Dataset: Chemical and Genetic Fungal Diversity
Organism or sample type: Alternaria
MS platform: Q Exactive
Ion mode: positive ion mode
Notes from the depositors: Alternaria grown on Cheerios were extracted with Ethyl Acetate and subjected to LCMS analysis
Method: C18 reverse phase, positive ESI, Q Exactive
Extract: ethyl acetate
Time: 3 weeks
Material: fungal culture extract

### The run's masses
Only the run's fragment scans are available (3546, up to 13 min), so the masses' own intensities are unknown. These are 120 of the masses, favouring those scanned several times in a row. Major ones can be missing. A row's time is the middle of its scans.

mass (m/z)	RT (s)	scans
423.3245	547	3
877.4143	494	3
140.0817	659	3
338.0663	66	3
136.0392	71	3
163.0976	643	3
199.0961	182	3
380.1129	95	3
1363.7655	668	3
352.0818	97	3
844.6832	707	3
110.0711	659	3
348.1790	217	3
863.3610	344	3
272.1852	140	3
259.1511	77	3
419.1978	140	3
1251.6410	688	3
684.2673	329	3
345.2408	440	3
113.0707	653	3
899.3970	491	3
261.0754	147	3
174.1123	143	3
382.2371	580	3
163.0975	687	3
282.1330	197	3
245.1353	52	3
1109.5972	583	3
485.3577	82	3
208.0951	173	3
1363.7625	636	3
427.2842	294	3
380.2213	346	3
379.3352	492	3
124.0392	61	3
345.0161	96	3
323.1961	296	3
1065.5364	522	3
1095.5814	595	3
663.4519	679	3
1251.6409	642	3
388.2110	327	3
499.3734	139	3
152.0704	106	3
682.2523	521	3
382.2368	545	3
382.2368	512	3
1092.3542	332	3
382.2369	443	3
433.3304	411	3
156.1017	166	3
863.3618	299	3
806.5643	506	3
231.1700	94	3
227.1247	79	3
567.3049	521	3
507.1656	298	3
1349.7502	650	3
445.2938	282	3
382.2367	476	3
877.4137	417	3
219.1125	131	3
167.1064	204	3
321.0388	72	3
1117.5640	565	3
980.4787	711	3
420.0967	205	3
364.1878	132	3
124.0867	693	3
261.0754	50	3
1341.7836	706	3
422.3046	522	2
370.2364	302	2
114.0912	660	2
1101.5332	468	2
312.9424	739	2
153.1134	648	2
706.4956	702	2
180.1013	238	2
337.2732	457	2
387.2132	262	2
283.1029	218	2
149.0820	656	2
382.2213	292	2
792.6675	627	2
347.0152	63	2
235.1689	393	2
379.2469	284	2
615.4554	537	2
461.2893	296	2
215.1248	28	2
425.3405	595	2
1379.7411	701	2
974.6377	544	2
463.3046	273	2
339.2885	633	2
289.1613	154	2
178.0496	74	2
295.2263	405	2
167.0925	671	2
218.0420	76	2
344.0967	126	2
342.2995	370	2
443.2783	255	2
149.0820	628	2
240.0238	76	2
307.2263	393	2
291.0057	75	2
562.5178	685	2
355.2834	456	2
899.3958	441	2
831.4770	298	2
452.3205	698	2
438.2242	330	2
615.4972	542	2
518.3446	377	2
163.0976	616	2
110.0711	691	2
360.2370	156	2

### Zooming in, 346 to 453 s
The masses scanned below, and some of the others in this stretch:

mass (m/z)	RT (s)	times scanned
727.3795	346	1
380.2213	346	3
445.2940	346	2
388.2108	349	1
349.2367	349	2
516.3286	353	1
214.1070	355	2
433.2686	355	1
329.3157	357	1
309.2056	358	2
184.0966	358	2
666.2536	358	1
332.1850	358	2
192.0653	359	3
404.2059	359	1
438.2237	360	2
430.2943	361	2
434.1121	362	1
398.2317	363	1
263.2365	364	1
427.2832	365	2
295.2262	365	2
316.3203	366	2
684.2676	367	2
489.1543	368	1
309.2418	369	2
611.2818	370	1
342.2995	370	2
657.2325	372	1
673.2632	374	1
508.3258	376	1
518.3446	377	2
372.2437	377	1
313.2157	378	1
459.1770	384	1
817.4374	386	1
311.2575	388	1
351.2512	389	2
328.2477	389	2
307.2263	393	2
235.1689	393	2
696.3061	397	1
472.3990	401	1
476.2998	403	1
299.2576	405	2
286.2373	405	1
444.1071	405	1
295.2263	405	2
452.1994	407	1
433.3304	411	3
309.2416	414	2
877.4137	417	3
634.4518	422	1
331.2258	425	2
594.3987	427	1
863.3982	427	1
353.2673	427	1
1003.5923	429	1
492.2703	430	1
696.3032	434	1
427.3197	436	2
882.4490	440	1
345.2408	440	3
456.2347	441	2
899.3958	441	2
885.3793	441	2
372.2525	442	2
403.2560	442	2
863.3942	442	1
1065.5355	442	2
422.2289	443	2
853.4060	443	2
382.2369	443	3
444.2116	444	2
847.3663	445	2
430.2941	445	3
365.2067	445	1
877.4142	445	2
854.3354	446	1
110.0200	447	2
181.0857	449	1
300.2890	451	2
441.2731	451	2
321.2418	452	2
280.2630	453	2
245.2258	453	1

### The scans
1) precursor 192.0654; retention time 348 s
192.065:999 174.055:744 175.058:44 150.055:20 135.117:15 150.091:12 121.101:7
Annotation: Composition C10H10NO3+; not identified further. Confidence 1.00.
Assigned peaks:
m/z 174.055 C10H8NO2+ (H2O lost)
m/z 192.065 C10H10NO3+ (precursor)

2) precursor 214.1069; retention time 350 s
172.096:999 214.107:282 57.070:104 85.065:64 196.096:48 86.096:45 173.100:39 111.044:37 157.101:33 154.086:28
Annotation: Composition C10H16NO4+; not identified further. Confidence 1.00.
Assigned peaks:
m/z 57.070 C4H9+ (C6H7NO4 lost)
m/z 85.065 C5H9O+ (C5H7NO3 lost)
m/z 86.096 C5H12N+ (C5H4O4 lost)
m/z 172.096 C8H14NO3+ (C2H2O lost)
m/z 196.096 C10H14NO3+ (H2O lost)
m/z 214.107 C10H16NO4+ (precursor)

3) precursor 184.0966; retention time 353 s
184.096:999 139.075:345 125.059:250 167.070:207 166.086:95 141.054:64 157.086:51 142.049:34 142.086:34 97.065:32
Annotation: Ion C9H14NO3+, likely [M+H]+ of C9H13NO3; structure open. Confidence 0.92.
Possible structures for C9H13NO3 [M+H]+ (probability):
3-Aipta, CC(=O)C1=C(O)C(C(C)C)NC1=O: 0.15
not listed: 0.85
Assigned peaks:
m/z 97.065 C6H9O+ (C3H5NO2 lost)
m/z 125.059 C7H9O2+ (C2H5NO lost)
m/z 139.075 C8H11O2+ (CH3NO lost)
m/z 141.054 C7H9O3+ (C2H5N lost)
m/z 142.049 C6H8NO3+ (C3H6 lost)
m/z 142.086 C7H12NO2+ (C2H2O lost)
m/z 157.086 C8H13O3+ (HCN lost)
m/z 166.086 C9H12NO2+ (H2O lost)
m/z 167.070 C9H11O3+ (NH3 lost)
m/z 184.096 C9H14NO3+ (precursor)

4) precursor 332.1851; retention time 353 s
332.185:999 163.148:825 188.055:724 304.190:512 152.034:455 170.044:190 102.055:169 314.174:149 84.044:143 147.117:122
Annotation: Composition C19H26NO4+; not identified further. Confidence 1.00.
Assigned peaks:
m/z 84.044 C4H6NO+
m/z 102.055 C4H8NO2+
m/z 147.117 C11H15+ (C8H11NO4 lost)
m/z 152.034 C7H6NO3+ (C12H20O lost)
m/z 163.148 C12H19+ (C7H7NO4 lost)
m/z 170.044 C7H8NO4+ (C12H18 lost)
m/z 304.190 C18H26NO3+ (CO lost)
m/z 314.174 C19H24NO3+ (H2O lost)
m/z 332.185 C19H26NO4+ (precursor)

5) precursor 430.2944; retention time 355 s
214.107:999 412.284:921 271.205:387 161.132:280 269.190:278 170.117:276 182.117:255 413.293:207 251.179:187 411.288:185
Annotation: [M+H]+ of C26H39NO4; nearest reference CCC(C)c1c(O)c(C(=O)C2C3C(C)CC(C)CC3C=CC2C2(C)OC2C)c(O)n1C, or a close isomer.
Assigned peaks:
m/z 161.132 C12H17+
m/z 170.117 C9H16NO2+
m/z 182.117 C10H16NO2+
m/z 214.107 C10H16NO4+
m/z 412.284 C26H38NO3+ (H2O lost)

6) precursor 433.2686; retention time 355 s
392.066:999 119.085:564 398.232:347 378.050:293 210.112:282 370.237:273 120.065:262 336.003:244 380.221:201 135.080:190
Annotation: Ion C24H37N2O5+, likely [M+NH4]+ of C24H33NO5; structure open. Confidence 0.73.
Assigned peaks:
m/z 119.085 C9H11+
m/z 120.065 C4H10NO3+
m/z 135.080 C9H11O+
m/z 210.112 C11H16NO3+
m/z 370.237 C23H32NO3+ (CH5NO2 lost)
m/z 380.221 C24H30NO3+ (2 H2O + NH3 lost)
m/z 398.232 C24H32NO4+ (H2O + NH3 lost)

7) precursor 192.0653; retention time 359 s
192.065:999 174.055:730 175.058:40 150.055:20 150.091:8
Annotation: Composition C10H10NO3+; not identified further. Confidence 1.00.
Assigned peaks:
m/z 174.055 C10H8NO2+ (H2O lost)
m/z 192.065 C10H10NO3+ (precursor)

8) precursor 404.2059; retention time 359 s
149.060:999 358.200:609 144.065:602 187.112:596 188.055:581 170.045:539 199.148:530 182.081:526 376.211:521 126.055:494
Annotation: Ion C22H30NO6+, likely [M+H]+ of C22H29NO6; structure open. Confidence 0.89.
Assigned peaks:
m/z 126.055 C6H8NO2+
m/z 144.065 C6H10NO3+
m/z 149.060 C9H9O2+
m/z 170.045 C7H8NO4+
m/z 182.081 C9H12NO3+
m/z 187.112 C13H15O+
m/z 188.055 C7H10NO5+
m/z 199.148 C15H19+
m/z 358.200 C21H28NO4+ (CH2O2 lost)
m/z 376.211 C21H30NO5+ (CO lost)

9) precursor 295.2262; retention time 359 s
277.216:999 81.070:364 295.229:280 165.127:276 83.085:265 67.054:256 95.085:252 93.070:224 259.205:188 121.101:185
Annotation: Ion C18H31O3+, likely [M+H]+ of C18H30O3; structure open. Confidence 0.99.
Assigned peaks:
m/z 67.054 C5H7+
m/z 81.070 C6H9+
m/z 83.085 C6H11+
m/z 93.070 C7H9+
m/z 95.085 C7H11+
m/z 121.101 C9H13+ (C9H18O3 lost)
m/z 165.127 C11H17O+ (C7H14O2 lost)
m/z 259.205 C18H27O+ (2 H2O lost)
m/z 277.216 C18H29O2+ (H2O lost)
m/z 295.229 C18H31O3+ (precursor)

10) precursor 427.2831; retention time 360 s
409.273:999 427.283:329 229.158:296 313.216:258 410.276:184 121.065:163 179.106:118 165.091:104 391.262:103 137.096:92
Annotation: Composition C27H39O4+; not identified further. Confidence 1.00.
Assigned peaks:
m/z 121.065 C8H9O+
m/z 137.096 C9H13O+
m/z 165.091 C10H13O2+
m/z 179.106 C11H15O2+
m/z 229.158 C16H21O+ (C11H18O3 lost)
m/z 313.216 C21H29O2+ (C6H10O2 lost)
m/z 391.262 C27H35O2+ (2 H2O lost)
m/z 409.273 C27H37O3+ (H2O lost)
m/z 427.283 C27H39O4+ (precursor)

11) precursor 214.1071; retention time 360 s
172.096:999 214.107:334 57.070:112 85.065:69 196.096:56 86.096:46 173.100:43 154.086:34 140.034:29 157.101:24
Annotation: Composition C10H16NO4+; not identified further. Confidence 1.00.
Assigned peaks:
m/z 57.070 C4H9+ (C6H7NO4 lost)
m/z 85.065 C5H9O+ (C5H7NO3 lost)
m/z 86.096 C5H12N+ (C5H4O4 lost)
m/z 172.096 C8H14NO3+ (C2H2O lost)
m/z 196.096 C10H14NO3+ (H2O lost)
m/z 214.107 C10H16NO4+ (precursor)

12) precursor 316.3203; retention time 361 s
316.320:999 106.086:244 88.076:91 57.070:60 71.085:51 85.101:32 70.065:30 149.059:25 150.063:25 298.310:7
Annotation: Composition C19H42NO2+; not identified further. Confidence 1.00.
Assigned peaks:
m/z 57.070 C4H9+
m/z 71.085 C5H11+
m/z 85.101 C6H13+
m/z 316.320 C19H42NO2+ (precursor)

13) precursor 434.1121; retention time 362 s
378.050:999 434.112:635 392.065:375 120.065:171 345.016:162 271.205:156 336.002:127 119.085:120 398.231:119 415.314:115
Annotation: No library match. Formula: undetermined. Precursor loses C3H6 to 392.065, C4H8 to 378.050. Fragments with one fitting formula: 120.065 C4H10NO3+, 119.085 C9H11+.

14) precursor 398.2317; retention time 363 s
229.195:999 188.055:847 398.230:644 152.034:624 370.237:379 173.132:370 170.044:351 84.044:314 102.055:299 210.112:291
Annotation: Ion C24H32NO4+, likely [M+H]+ of C24H31NO4; structure open. Confidence 0.90.
Possible structures for C24H31NO4 [M+H]+ (probability):
Altercrasin E, CC=CC1C=C2C=CC3CC(C)CCC3C2(C)C(=O)C12C(=O)NC(C(C)O)C2=O: 0.15
CC=CC=CC1C=CC2CC(C)C=CC2C1(C)C(O)=C1C(=O)NC(C(C)O)C1=O (in silico): 0.10
not listed: 0.75
Assigned peaks:
m/z 84.044 C4H6NO+
m/z 102.055 C4H8NO2+
m/z 152.034 C7H6NO3+
m/z 170.044 C7H8NO4+
m/z 173.132 C13H17+
m/z 210.112 C11H16NO3+ (C13H16O lost)
m/z 229.195 C17H25+ (C7H7NO4 lost)
m/z 370.237 C23H32NO3+ (CO lost)
m/z 398.230 C24H32NO4+ (precursor)

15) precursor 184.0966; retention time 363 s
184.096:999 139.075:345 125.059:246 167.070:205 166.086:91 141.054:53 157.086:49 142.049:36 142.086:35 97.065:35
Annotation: Composition C9H14NO3+; not identified further. Confidence 1.00.
Assigned peaks:
m/z 97.065 C6H9O+ (C3H5NO2 lost)
m/z 125.059 C7H9O2+ (C2H5NO lost)
m/z 139.075 C8H11O2+ (CH3NO lost)
m/z 141.054 C7H9O3+ (C2H5N lost)
m/z 142.049 C6H8NO3+ (C3H6 lost)
m/z 142.086 C7H12NO2+ (C2H2O lost)
m/z 157.086 C8H13O3+ (HCN lost)
m/z 166.086 C9H12NO2+ (H2O lost)
m/z 167.070 C9H11O3+ (NH3 lost)
m/z 184.096 C9H14NO3+ (precursor)

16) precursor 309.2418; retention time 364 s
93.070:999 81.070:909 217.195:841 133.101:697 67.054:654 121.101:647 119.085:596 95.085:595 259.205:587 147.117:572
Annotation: Composition C19H33O3+; not identified further. Confidence 1.00.
Assigned peaks:
m/z 67.054 C5H7+
m/z 81.070 C6H9+
m/z 93.070 C7H9+
m/z 95.085 C7H11+
m/z 119.085 C9H11+ (C10H22O3 lost)
m/z 121.101 C9H13+ (C10H20O3 lost)
m/z 133.101 C10H13+ (C9H20O3 lost)
m/z 147.117 C11H15+ (C8H18O3 lost)
m/z 217.195 C16H25+ (C3H8O3 lost)
m/z 259.205 C18H27O+

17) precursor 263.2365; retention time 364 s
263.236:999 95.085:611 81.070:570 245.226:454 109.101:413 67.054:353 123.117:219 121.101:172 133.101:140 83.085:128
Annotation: Composition C18H31O+; not identified further. Confidence 1.00.
Assigned peaks:
m/z 67.054 C5H7+ (C13H24O lost)
m/z 81.070 C6H9+ (C12H22O lost)
m/z 83.085 C6H11+ (C12H20O lost)
m/z 95.085 C7H11+ (C11H20O lost)
m/z 109.101 C8H13+ (C10H18O lost)
m/z 121.101 C9H13+ (C9H18O lost)
m/z 123.117 C9H15+ (C9H16O lost)
m/z 133.101 C10H13+ (C8H18O lost)
m/z 245.226 C18H29+ (H2O lost)
m/z 263.236 C18H31O+ (precursor)

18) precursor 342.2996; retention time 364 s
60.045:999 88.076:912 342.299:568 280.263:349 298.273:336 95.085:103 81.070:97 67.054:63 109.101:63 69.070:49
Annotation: Tentative composition C20H40NO3+. Confidence 0.81.
Assigned peaks:
m/z 60.045 C2H6NO+
m/z 67.054 C5H7+
m/z 69.070 C5H9+
m/z 81.070 C6H9+
m/z 88.076 C4H10NO+
m/z 95.085 C7H11+
m/z 109.101 C8H13+
m/z 280.263 C18H34NO+ (C2H6O2 lost)
m/z 298.273 C18H36NO2+ (C2H4O lost)
m/z 342.299 C20H40NO3+ (precursor)

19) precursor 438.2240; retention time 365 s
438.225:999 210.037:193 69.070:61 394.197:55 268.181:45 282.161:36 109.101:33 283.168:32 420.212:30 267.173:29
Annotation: Elutes with scan 6, and the two masses fit one molecule, C24H33NO5, as [M+NH4]+ there and [M+Na]+ here. That would make the ion C24H33NNaO5+.
Assigned peaks:
m/z 69.070 C5H9+
m/z 109.101 C8H13+
m/z 210.037 C7H9NNaO5+
m/z 267.173 C19H23O+ (C5H10NNaO4 lost)
m/z 268.181 C19H24O+•
m/z 282.161 C19H22O2+•
m/z 283.168 C19H23O2+ (C5H10NNaO3 lost)
m/z 394.197 C22H29NNaO4+ (C2H4O lost)
m/z 438.225 C24H33NNaO5+ (precursor)

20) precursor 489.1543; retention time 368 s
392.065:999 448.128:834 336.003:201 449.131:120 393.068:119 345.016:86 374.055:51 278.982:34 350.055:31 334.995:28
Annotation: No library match. Formula: undetermined.

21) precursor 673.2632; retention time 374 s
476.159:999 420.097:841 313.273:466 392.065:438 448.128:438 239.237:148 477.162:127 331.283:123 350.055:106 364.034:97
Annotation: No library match. Formula: undetermined.

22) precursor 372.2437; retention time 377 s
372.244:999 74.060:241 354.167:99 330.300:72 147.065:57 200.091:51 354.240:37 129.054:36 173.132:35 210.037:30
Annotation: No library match. Formula: undetermined. Fragments with one fitting formula: 173.132 C13H17+, 147.065 C6H11O4+, 129.054 C6H9O3+, 74.060 C3H8NO+.

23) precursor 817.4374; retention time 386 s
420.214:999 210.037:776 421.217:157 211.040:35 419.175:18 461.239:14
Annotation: Tentative composition C48H62N2NaO8+. Another ion of the same compound would help confirm this. Confidence 0.76.
Assigned peaks:
m/z 210.037 C7H9NNaO5+
m/z 420.214 C24H31NNaO4+

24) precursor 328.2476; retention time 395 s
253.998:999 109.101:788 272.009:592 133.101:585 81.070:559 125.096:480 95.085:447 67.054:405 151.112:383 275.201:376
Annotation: Composition C18H34NO4+; not identified further. Confidence 1.00.
Assigned peaks:
m/z 67.054 C5H7+
m/z 81.070 C6H9+
m/z 95.085 C7H11+
m/z 109.101 C8H13+
m/z 125.096 C8H13O+
m/z 133.101 C10H13+
m/z 151.112 C10H15O+ (C8H19NO3 lost)
m/z 275.201 C18H27O2+ (2 H2O + NH3 lost)

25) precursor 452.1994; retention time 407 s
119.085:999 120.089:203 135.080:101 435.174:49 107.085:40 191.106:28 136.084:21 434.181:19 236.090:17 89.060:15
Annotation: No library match. Ranked ion formulas (unconfirmed): C25H30N3O3S+, score 0.90; C19H31N3NaO8+, score 0.09. The first would be C25H29N3O3S as [M+H]+. If C25H30N3O3S+: fragment formulas: 435.174 C25H27N2O3S+, 135.080 C9H11O+, 119.085 C9H11+, 107.085 C8H11+.

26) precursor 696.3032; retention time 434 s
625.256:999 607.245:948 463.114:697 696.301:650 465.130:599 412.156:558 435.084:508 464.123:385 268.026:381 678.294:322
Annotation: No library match. Formula: undetermined. Precursor loses H2O to 678.294.

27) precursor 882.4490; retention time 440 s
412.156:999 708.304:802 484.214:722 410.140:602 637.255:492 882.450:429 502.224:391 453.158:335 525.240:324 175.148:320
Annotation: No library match. Formula: undetermined.

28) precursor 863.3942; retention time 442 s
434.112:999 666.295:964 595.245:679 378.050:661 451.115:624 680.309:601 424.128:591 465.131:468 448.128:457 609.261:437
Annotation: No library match. Formula: undetermined.

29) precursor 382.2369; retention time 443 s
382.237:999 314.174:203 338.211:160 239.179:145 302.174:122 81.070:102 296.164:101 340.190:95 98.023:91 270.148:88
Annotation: Composition C24H32NO3+; not identified further. Confidence 1.00.
Assigned peaks:
m/z 81.070 C6H9+
m/z 98.023 C4H4NO2+
m/z 239.179 C18H23+ (C6H9NO3 lost)
m/z 270.148 C17H20NO2+ (C7H12O lost)
m/z 296.164 C19H22NO2+ (C5H10O lost)
m/z 302.174 C18H24NO3+ (C6H8 lost)
m/z 314.174 C19H24NO3+ (C5H8 lost)
m/z 338.211 C22H28NO2+ (C2H4O lost)
m/z 340.190 C21H26NO3+ (C3H6 lost)
m/z 382.237 C24H32NO3+ (precursor)

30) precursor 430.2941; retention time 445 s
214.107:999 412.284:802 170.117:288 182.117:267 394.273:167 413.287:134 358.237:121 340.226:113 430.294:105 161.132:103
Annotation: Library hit: CCC(C)c1c(O)c(C(=O)C2C3C(C)CC(C)CC3C=CC2C2(C)OC2C)c(O)n1C; C26H39NO4; [M+H]+.
Assigned peaks:
m/z 161.132 C12H17+
m/z 170.117 C9H16NO2+ (piece *c1c(O)c(C(C)CC)n(C)c1O)
m/z 182.117 C10H16NO2+
m/z 214.107 C10H16NO4+
m/z 340.226 C22H30NO2+ (C4H10O2 lost)
m/z 358.237 C22H32NO3+ (piece *C1C=CC2CC(C)CC(C)C2C1C(=O)c1c(O)c(C(C)CC)n(C)c1O)
m/z 394.273 C26H36NO2+ (2 H2O lost)
m/z 412.284 C26H38NO3+ (H2O lost)
m/z 430.294 C26H40NO4+ (precursor)

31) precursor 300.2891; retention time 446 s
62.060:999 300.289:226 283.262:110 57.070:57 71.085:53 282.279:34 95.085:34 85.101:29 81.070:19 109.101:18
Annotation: Putatively Palmitoylethanolamide (C18H37NO2, [M+H]+): O=C(CCCCCCCCCCCCCCC)NCCO Lipid shorthand: NAE 16:0. The spectrum does not place double bonds or branches.
Assigned peaks:
m/z 57.070 C4H9+
m/z 62.060 C2H8NO+
m/z 71.085 C5H11+
m/z 81.070 C6H9+
m/z 85.101 C6H13+
m/z 95.085 C7H11+
m/z 109.101 C8H13+
m/z 282.279 C18H36NO+ (H2O lost)
m/z 283.262 C18H35O2+ (NH3 lost)
m/z 300.289 C18H38NO2+ (precursor)

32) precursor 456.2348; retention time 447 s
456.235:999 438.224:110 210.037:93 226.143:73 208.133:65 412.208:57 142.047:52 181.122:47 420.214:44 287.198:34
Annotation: Ion C24H35NNaO6+, likely [M+Na]+ of C24H35NO6; structure open. Confidence 0.94.
Assigned peaks:
m/z 142.047 C4H9NNaO3+
m/z 181.122 C11H17O2+
m/z 208.133 C12H18NO2+
m/z 210.037 C7H9NNaO5+
m/z 226.143 C12H20NO3+
m/z 287.198 C17H28NaO2+ (C7H7NO4 lost)
m/z 412.208 C22H31NNaO5+ (C2H4O lost)
m/z 438.224 C24H33NNaO5+ (H2O lost)
m/z 456.235 C24H35NNaO6+ (precursor)

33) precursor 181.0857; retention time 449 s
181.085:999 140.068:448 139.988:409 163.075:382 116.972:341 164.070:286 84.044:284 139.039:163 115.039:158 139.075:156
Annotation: Composition C10H13O3+; not identified further.

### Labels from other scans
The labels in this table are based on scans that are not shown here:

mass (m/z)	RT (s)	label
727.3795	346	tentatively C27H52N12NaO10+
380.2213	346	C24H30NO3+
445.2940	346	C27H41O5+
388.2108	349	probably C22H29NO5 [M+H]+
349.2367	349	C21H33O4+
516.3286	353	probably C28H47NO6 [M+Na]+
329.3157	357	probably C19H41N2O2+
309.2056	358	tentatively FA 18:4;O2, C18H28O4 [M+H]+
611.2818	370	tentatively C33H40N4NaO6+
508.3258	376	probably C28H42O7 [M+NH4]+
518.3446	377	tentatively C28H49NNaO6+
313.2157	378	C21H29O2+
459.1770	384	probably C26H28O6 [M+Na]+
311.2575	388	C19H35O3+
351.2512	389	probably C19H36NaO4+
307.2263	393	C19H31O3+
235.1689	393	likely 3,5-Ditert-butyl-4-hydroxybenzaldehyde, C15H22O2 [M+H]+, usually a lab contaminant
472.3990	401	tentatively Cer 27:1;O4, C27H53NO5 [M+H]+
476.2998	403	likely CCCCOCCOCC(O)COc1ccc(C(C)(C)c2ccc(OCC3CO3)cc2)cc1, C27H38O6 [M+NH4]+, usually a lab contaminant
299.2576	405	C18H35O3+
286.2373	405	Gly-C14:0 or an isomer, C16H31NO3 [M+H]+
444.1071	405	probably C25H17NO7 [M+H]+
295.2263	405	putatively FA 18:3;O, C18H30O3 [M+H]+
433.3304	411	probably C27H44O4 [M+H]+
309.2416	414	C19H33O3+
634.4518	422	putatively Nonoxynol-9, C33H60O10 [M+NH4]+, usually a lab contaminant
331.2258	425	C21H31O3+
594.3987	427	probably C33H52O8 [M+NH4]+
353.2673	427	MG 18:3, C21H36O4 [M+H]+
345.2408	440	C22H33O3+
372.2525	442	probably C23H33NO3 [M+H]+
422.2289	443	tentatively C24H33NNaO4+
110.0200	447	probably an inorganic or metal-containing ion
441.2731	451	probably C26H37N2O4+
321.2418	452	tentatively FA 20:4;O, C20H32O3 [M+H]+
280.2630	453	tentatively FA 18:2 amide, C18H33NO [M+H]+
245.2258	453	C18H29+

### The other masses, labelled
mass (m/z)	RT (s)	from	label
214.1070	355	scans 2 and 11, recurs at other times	C10H16NO4+ (perhaps background, or a peak's tail)
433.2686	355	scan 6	probably C24H33NO5 [M+NH4]+
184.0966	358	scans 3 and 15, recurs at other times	probably C9H13NO3 [M+H]+ (perhaps background, or a peak's tail)
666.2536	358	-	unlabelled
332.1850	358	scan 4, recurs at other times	C19H26NO4+ (perhaps background, or a peak's tail)
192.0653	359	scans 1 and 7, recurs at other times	C10H10NO3+ (perhaps background, or a peak's tail)
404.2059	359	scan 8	probably C22H29NO6 [M+H]+
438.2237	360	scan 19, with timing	probably [M+Na]+ of the molecule that gives 433.2686 (C24H33NO5)
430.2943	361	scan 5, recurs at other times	tentatively CCC(C)c1c(O)c(C(=O)C2C3C(C)CC(C)CC3C=CC2C2(C)OC2C)c(O)n1C or an isomer, C26H39NO4 [M+H]+ (perhaps background, or a peak's tail)
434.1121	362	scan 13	unlabelled
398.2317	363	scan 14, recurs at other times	probably C24H31NO4 [M+H]+ (perhaps background, or a peak's tail)
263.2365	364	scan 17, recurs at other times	C18H31O+ (perhaps background, or a peak's tail)
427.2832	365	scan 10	C27H39O4+
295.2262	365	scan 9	probably C18H30O3 [M+H]+
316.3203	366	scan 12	C19H42NO2+
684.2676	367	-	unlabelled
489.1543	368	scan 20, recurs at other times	unlabelled (perhaps background, or a peak's tail)
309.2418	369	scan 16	C19H33O3+
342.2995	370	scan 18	tentatively C20H40NO3+
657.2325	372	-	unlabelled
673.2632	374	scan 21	unlabelled
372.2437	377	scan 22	unlabelled
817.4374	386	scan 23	tentatively C48H62N2NaO8+
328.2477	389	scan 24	C18H34NO4+
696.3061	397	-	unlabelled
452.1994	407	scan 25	unlabelled
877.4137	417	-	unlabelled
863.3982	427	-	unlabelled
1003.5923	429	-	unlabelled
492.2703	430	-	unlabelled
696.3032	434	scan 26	unlabelled
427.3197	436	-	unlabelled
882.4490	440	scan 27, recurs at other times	unlabelled (perhaps background, or a peak's tail)
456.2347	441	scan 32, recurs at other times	probably C24H35NO6 [M+Na]+ (perhaps background, or a peak's tail)
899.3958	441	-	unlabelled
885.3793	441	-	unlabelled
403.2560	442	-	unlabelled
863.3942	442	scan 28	unlabelled
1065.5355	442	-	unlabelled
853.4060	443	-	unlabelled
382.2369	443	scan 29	C24H32NO3+
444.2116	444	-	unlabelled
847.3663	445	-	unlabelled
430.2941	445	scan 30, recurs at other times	putatively CCC(C)c1c(O)c(C(=O)C2C3C(C)CC(C)CC3C=CC2C2(C)OC2C)c(O)n1C, C26H39NO4 [M+H]+ (perhaps background, or a peak's tail)
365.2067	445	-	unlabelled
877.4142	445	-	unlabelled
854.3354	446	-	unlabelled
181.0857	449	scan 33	probably C10H13O3+
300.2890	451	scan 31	putatively Palmitoylethanolamide or an isomer, C18H37NO2 [M+H]+

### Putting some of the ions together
- At 355 s, 2 masses probably come from one molecule, C24H33NO5: 433.2686 [M+NH4]+ and 438.2237 [M+Na]+.